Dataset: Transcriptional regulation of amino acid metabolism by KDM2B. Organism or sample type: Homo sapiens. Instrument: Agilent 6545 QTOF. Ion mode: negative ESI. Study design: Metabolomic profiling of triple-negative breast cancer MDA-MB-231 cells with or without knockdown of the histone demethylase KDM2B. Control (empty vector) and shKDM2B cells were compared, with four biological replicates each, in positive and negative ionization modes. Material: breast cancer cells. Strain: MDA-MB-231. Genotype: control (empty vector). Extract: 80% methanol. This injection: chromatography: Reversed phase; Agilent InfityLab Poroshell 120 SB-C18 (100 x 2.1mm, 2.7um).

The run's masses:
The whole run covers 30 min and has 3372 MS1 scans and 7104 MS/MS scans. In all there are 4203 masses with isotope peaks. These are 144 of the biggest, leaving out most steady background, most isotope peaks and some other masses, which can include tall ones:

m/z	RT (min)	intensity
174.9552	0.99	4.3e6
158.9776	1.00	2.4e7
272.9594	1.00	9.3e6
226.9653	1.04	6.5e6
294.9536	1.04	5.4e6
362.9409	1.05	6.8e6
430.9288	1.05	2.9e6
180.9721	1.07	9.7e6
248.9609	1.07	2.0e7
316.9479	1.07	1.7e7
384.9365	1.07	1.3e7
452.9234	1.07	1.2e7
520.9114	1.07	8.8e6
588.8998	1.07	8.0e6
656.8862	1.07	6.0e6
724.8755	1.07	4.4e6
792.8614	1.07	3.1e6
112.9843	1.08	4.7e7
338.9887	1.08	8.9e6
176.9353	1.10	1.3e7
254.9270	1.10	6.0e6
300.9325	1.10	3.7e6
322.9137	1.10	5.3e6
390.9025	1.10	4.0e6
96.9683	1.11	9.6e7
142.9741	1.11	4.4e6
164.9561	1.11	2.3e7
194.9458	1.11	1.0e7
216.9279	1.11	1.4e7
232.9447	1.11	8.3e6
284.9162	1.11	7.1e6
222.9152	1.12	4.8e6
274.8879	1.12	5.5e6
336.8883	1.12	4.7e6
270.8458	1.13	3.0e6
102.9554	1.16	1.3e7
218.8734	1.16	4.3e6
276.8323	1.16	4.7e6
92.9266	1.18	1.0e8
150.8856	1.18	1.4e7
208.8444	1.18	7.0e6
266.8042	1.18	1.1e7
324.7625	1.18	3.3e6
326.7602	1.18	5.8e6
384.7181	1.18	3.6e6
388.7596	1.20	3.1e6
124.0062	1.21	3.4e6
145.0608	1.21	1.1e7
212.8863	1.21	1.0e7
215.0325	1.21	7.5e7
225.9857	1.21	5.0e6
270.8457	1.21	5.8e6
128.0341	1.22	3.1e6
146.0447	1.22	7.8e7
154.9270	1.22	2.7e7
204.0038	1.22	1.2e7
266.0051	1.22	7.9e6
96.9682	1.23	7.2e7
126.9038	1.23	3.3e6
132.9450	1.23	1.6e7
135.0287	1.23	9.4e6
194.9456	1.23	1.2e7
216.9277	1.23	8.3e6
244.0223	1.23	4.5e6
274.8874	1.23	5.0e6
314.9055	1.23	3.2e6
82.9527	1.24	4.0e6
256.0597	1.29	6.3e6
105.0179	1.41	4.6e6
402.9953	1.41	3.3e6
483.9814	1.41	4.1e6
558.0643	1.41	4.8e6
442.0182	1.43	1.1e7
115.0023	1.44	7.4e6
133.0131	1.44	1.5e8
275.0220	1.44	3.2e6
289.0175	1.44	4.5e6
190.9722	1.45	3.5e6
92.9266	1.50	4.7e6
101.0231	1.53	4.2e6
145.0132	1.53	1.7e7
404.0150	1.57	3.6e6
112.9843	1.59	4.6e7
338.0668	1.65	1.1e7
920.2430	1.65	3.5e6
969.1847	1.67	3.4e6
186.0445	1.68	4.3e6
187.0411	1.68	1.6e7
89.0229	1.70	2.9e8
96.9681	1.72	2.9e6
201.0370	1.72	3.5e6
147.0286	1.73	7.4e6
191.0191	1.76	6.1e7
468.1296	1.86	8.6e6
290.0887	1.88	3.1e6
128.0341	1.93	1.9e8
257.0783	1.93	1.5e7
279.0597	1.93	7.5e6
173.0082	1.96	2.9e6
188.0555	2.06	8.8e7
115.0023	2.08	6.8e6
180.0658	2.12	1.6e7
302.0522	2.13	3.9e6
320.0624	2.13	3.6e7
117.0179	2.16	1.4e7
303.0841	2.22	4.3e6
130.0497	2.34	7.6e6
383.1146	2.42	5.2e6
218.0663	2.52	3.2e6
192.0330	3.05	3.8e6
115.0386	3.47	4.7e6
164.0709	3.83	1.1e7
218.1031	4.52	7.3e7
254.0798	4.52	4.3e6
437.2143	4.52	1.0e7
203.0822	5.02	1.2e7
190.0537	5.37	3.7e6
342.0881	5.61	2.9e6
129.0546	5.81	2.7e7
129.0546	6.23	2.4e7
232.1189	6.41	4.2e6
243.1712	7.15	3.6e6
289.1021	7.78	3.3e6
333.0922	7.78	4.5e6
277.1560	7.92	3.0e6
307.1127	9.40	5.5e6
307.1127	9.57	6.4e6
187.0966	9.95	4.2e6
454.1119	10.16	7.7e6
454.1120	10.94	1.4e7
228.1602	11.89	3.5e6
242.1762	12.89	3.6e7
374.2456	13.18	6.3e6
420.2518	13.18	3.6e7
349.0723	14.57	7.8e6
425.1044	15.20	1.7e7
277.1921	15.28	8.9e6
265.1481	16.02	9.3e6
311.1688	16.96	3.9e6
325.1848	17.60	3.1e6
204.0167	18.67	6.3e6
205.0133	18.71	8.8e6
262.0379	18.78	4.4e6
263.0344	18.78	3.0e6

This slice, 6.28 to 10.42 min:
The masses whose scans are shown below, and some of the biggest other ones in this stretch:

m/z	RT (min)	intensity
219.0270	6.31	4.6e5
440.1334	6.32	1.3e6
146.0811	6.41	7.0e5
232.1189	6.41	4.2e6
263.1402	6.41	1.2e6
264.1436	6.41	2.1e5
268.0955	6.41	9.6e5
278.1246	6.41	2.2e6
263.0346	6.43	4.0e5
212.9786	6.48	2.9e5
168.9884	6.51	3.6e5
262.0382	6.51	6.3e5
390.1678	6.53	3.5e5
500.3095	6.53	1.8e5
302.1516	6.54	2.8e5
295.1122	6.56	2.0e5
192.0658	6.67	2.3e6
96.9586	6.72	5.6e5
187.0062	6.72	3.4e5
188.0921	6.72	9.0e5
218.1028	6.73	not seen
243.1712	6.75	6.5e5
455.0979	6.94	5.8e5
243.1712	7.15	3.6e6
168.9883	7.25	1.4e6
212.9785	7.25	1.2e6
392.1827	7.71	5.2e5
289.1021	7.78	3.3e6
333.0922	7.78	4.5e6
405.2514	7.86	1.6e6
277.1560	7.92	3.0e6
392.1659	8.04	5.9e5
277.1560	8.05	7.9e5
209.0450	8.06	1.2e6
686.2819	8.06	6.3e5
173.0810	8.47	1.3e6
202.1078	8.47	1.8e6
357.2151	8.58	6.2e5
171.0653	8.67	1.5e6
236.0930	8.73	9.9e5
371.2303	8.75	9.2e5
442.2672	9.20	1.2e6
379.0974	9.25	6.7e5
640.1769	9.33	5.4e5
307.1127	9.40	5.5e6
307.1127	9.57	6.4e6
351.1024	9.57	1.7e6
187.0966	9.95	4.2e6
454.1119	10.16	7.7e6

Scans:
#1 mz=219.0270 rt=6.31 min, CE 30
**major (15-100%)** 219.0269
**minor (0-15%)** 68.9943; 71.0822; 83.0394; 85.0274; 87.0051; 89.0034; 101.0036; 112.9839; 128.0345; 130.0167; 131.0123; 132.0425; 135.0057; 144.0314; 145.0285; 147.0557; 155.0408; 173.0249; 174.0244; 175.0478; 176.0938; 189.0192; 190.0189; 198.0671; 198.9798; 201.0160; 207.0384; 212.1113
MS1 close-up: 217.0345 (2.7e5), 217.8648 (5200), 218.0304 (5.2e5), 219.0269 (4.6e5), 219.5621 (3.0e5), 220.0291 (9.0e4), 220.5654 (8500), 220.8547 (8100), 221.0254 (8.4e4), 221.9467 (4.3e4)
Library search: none. No formula scored well. Neutral losses: H2O to 201.0160.

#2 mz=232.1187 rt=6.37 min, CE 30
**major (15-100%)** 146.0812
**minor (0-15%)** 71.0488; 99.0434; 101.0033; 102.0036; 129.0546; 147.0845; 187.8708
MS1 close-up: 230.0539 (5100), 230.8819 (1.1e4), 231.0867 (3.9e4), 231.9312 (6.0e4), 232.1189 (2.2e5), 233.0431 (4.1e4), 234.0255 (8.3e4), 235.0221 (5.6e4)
Likely formula C10H19NO5 ([M-H]-, ion C10H18NO5-). Another ion of the same compound would help confirm this.
Peak formulas, by exact mass:
  m/z 71.0488 C4H7O-
  m/z 146.0812 C6H12NO3-

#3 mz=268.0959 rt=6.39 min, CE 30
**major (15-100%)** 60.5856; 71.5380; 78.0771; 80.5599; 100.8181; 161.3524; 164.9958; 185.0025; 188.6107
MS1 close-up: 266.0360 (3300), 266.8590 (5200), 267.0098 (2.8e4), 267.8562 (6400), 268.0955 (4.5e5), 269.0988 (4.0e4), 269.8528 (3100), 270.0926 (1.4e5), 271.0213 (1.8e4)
Appears at about the same time as scan 2, and together they fit one molecule, C10H19NO5, as [M-H]- there and [M+Cl]- here. That would make the ion C10H19ClNO5-.

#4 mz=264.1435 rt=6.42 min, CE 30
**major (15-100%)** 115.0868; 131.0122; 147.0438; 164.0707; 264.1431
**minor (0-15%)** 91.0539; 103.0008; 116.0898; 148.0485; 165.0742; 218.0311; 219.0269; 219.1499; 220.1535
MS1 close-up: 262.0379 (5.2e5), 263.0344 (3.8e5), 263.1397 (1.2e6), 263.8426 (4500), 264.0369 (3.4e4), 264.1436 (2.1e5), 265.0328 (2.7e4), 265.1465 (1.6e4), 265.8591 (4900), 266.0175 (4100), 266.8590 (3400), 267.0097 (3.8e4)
[M-H]- of C14H20N2O3; a weak lead is Valylphenylalanine, CC(C)C(N)C(=O)NC(Cc1ccccc1)C(=O)O or something close to it. Class: Carboxylic acids and derivatives. The selected precursor is its M+1 isotope peak.

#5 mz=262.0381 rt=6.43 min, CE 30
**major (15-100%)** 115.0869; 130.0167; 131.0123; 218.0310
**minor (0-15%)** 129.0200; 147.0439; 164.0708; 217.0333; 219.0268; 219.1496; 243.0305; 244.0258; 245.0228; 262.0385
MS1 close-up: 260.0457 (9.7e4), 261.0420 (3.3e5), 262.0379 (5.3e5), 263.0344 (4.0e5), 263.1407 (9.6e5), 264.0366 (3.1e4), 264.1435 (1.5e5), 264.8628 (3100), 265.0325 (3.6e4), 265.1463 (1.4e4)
Reads as metal adduct ion.

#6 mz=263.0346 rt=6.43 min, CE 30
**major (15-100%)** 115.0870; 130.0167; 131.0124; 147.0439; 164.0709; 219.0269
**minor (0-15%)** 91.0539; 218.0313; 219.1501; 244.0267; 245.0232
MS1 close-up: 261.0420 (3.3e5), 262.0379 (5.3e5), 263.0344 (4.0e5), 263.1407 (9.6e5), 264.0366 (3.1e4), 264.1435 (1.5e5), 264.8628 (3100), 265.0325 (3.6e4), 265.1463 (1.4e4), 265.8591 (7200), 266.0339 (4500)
Possibly a dimer of the ion at 131.0124. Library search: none. Ranked ion formulas (unconfirmed): C8H11N2O6S- 0.68. Top candidate: [M-H]- of C8H12N2O6S. The spectrum may be mixed.

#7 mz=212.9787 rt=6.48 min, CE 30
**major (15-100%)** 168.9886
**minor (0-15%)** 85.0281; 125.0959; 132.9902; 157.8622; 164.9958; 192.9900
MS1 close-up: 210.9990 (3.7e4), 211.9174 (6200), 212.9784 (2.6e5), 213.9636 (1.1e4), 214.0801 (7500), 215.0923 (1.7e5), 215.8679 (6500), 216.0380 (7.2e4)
Likely PFBA, O=C(O)C(F)(F)C(F)(F)C(F)(F)F (C4HF7O2, [M-H]-).
Possible structures for C4HF7O2 [M-H]- (probability):
  PFBA, O=C(O)C(F)(F)C(F)(F)C(F)(F)F (0.80)
  other (0.20)
Peak formulas, by exact mass:
  m/z 168.9886 C3F7-

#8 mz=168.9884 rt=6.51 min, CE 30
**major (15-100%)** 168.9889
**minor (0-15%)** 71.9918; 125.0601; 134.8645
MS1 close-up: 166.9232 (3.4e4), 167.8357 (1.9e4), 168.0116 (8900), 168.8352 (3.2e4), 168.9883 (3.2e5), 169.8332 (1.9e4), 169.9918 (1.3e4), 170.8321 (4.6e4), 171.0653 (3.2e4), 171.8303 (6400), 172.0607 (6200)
Reads as inorganic or metal-containing ion. This scan alone may not settle the call.

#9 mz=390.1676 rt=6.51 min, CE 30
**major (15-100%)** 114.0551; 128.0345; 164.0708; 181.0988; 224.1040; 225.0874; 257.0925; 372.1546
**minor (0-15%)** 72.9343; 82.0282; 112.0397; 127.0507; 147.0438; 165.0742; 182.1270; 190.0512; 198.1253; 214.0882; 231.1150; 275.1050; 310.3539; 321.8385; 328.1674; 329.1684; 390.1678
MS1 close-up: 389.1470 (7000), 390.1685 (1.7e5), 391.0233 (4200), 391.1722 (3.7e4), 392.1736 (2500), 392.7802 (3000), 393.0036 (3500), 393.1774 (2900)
Likely Pro-Glu-Phe, O=C(O)CCC(NC(=O)C1CCCN1)C(=O)NC(Cc1ccccc1)C(=O)O or a close isomer (C19H25N3O6, [M-H]-). Class: Carboxylic acids and derivatives.
Peak formulas, by exact mass:
  m/z 114.0551 C5H8NO2-
  m/z 127.0507 C5H7N2O2-
  m/z 128.0345 C5H6NO3-
  m/z 147.0438 C9H7O2-
  m/z 164.0708 C9H10NO2-
  m/z 224.1040 C12H16O4-•
  m/z 225.0874 C10H13N2O4-
  m/z 372.1546 C19H22N3O5-
  m/z 390.1678 C19H24N3O6- precursor

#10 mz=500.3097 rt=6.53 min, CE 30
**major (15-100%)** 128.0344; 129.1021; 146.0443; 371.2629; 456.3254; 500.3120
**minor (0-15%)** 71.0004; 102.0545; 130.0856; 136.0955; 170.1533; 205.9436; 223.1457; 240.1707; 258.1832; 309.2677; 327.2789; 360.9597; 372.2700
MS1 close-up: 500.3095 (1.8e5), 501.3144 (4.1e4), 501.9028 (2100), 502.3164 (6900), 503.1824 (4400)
Likely formula C23H43N5O7 ([M-H]-, ion C23H42N5O7-).
Peak formulas, by exact mass:
  m/z 102.0545 C4H8NO2-
  m/z 128.0344 C5H6NO3-
  m/z 129.1021 C6H13N2O-
  m/z 130.0856 C6H12NO2-
  m/z 146.0443 C5H8NO4-
  m/z 371.2629 C18H35N4O4-

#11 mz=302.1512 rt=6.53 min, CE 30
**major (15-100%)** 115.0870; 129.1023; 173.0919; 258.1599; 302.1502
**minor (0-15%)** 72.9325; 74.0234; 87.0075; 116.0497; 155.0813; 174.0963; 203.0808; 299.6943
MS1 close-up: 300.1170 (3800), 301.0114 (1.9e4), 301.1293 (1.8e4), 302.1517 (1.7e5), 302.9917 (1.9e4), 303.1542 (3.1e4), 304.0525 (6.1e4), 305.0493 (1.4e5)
Likely Val-trp, CC(C)C(N)C(=O)NC(Cc1c[nH]c2ccccc12)C(=O)O or a close isomer (C16H21N3O3, [M-H]-).
Peak formulas, by exact mass:
  m/z 74.0234 C2H4NO2-
  m/z 115.0870 C5H11N2O-
  m/z 116.0497 C8H6N-
  m/z 129.1023 C6H13N2O-
  m/z 155.0813 C7H11N2O2-
  m/z 173.0919 C7H13N2O3-
  m/z 203.0808 C11H11N2O2-
  m/z 258.1599 C15H20N3O-
  m/z 302.1502 C16H20N3O3- precursor

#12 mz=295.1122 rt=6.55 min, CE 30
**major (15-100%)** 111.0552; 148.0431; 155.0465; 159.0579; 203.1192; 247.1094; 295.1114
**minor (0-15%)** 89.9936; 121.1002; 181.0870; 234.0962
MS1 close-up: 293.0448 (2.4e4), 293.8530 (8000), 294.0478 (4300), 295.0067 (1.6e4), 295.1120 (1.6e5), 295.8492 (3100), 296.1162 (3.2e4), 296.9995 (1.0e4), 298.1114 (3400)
Composition C14H19N2O3S-; not identified further.

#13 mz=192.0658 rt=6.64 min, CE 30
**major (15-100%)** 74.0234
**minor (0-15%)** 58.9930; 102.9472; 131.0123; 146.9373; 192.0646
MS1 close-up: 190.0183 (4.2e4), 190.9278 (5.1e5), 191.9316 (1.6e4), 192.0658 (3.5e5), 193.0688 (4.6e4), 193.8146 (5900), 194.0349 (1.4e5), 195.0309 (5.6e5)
Likely formula C10H11NO3 ([M-H]-, ion C10H10NO3-).
Possible structures for C10H11NO3 [M-H]- (probability):
  Phenylacetylglycine, O=C(O)CNC(=O)Cc1ccccc1 (0.23)
  other (0.77)
Peak formulas, by exact mass:
  m/z 74.0234 C2H4NO2-
  m/z 192.0646 C10H10NO3- precursor

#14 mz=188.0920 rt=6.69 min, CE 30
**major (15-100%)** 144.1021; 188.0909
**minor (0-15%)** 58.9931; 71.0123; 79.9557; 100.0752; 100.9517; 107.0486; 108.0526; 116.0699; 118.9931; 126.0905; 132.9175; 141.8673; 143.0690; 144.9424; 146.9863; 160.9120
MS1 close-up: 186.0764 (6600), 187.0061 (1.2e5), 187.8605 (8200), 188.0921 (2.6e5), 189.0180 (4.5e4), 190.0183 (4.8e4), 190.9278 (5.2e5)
Tentatively N-Lactoyl-valine (N-Lac-Val), CC(O)C(=O)NC(C(=O)O)C(C)C (C8H15NO4, [M-H]-). Class: Carboxylic acids and derivatives. This scan alone may not settle the call.
Possible structures for C8H15NO4 [M-H]- (probability):
  N-Lactoyl-valine (N-Lac-Val), CC(O)C(=O)NC(C(=O)O)C(C)C (0.60)
  other (0.40)
Peak formulas, by exact mass:
  m/z 71.0123 C3H3O2-
  m/z 100.0752 C5H10NO-
  m/z 107.0486 C7H7O-
  m/z 116.0699 C5H10NO2-
  m/z 126.0905 C7H12NO-
  m/z 144.1021 C7H14NO2-
  m/z 188.0909 C8H14NO4- precursor

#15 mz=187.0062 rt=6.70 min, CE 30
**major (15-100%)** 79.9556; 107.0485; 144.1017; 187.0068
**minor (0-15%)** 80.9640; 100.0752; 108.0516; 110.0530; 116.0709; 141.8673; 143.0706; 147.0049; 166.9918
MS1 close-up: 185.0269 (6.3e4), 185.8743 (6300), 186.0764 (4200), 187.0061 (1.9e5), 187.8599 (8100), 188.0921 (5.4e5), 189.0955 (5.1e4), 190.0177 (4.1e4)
Tentative composition C7H7O4S-. This scan alone may not settle the call.

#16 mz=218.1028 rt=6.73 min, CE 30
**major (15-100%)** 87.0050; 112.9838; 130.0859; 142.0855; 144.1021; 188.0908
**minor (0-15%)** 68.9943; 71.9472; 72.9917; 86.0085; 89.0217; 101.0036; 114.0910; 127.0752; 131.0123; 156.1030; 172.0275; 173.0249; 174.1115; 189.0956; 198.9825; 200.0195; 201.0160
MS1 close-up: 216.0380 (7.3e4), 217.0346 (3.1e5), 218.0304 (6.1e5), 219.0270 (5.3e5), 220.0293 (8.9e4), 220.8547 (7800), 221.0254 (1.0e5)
Likely formula C9H17NO5 ([M-H]-, ion C9H16NO5-).
Peak formulas, by exact mass:
  m/z 72.9917 C2HO3-
  m/z 114.0910 C6H12NO-
  m/z 130.0859 C6H12NO2-
  m/z 142.0855 C7H12NO2-
  m/z 144.1021 C7H14NO2-
  m/z 174.1115 C8H16NO3-
  m/z 188.0908 C8H14NO4-

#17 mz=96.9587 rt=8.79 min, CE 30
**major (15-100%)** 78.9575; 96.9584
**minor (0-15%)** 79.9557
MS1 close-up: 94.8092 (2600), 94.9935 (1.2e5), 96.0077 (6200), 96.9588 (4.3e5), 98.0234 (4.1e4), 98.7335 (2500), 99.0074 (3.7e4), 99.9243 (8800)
Reads as inorganic or metal-containing ion.

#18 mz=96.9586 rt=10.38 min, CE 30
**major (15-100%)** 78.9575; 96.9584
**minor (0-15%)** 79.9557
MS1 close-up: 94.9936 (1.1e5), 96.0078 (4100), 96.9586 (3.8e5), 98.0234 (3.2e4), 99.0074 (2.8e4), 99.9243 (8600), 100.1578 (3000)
Reads as inorganic or metal-containing ion.

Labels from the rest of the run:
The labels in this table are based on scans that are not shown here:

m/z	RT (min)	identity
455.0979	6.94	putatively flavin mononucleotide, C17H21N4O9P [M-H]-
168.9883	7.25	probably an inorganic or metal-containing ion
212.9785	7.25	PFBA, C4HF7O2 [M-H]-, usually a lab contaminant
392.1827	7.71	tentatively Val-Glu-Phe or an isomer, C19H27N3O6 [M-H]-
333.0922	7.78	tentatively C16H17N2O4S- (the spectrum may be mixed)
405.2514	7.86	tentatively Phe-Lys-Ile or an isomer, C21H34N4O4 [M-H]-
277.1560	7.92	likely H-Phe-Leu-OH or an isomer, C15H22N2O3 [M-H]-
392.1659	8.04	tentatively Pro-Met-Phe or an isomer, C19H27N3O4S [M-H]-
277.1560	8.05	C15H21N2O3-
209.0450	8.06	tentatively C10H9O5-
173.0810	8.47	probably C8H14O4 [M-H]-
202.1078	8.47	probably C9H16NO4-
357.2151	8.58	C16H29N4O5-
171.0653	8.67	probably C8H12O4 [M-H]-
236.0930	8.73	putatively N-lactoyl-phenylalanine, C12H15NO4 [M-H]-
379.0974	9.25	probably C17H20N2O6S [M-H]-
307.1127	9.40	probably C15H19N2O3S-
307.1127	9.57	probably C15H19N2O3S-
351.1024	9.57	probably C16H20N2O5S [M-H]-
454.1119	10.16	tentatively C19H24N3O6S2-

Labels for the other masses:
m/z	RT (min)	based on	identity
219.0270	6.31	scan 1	no label
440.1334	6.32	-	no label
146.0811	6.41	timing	probably an in-source fragment of the molecule that gives 232.1189 (C10H19NO5)
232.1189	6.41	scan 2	probably C10H19NO5 [M-H]-
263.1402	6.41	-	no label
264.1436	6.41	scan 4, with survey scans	probably an isotope peak of 263.1402
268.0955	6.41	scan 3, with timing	probably [M+Cl]- of the molecule that gives 232.1189 (C10H19NO5)
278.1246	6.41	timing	probably [M+HCOO]- of the molecule that gives 232.1189 (C10H19NO5)
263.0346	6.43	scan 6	no label
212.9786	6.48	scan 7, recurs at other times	likely PFBA, C4HF7O2 [M-H]-, usually a lab contaminant (perhaps background, or a peak's tail)
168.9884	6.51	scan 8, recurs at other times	probably an inorganic or metal-containing ion (perhaps background, or a peak's tail)
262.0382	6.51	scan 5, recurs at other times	probably a metal adduct ion (perhaps background, or a peak's tail)
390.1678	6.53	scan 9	likely Pro-Glu-Phe or an isomer, C19H25N3O6 [M-H]-
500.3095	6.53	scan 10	probably C23H43N5O7 [M-H]-
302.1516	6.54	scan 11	likely Val-trp or an isomer, C16H21N3O3 [M-H]-
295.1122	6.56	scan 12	probably C14H19N2O3S-
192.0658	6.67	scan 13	probably C10H11NO3 [M-H]-
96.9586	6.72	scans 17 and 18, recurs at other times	probably an inorganic or metal-containing ion (perhaps background, or a peak's tail)
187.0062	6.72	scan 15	tentatively C7H7O4S-
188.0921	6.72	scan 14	tentatively N-Lactoyl-valine (N-Lac-Val), C8H15NO4 [M-H]-
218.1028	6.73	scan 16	probably C9H17NO5 [M-H]- (not in the survey scan, so doubtful)
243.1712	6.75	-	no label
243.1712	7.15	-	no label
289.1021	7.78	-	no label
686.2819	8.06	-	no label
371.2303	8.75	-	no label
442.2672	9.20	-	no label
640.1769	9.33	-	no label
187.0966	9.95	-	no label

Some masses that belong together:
- At 6.41 min, 4 masses probably come from one molecule, C10H19NO5: 232.1189 [M-H]-, 278.1246 [M+HCOO]-, 268.0955 [M+Cl]- and 146.0811 fragment.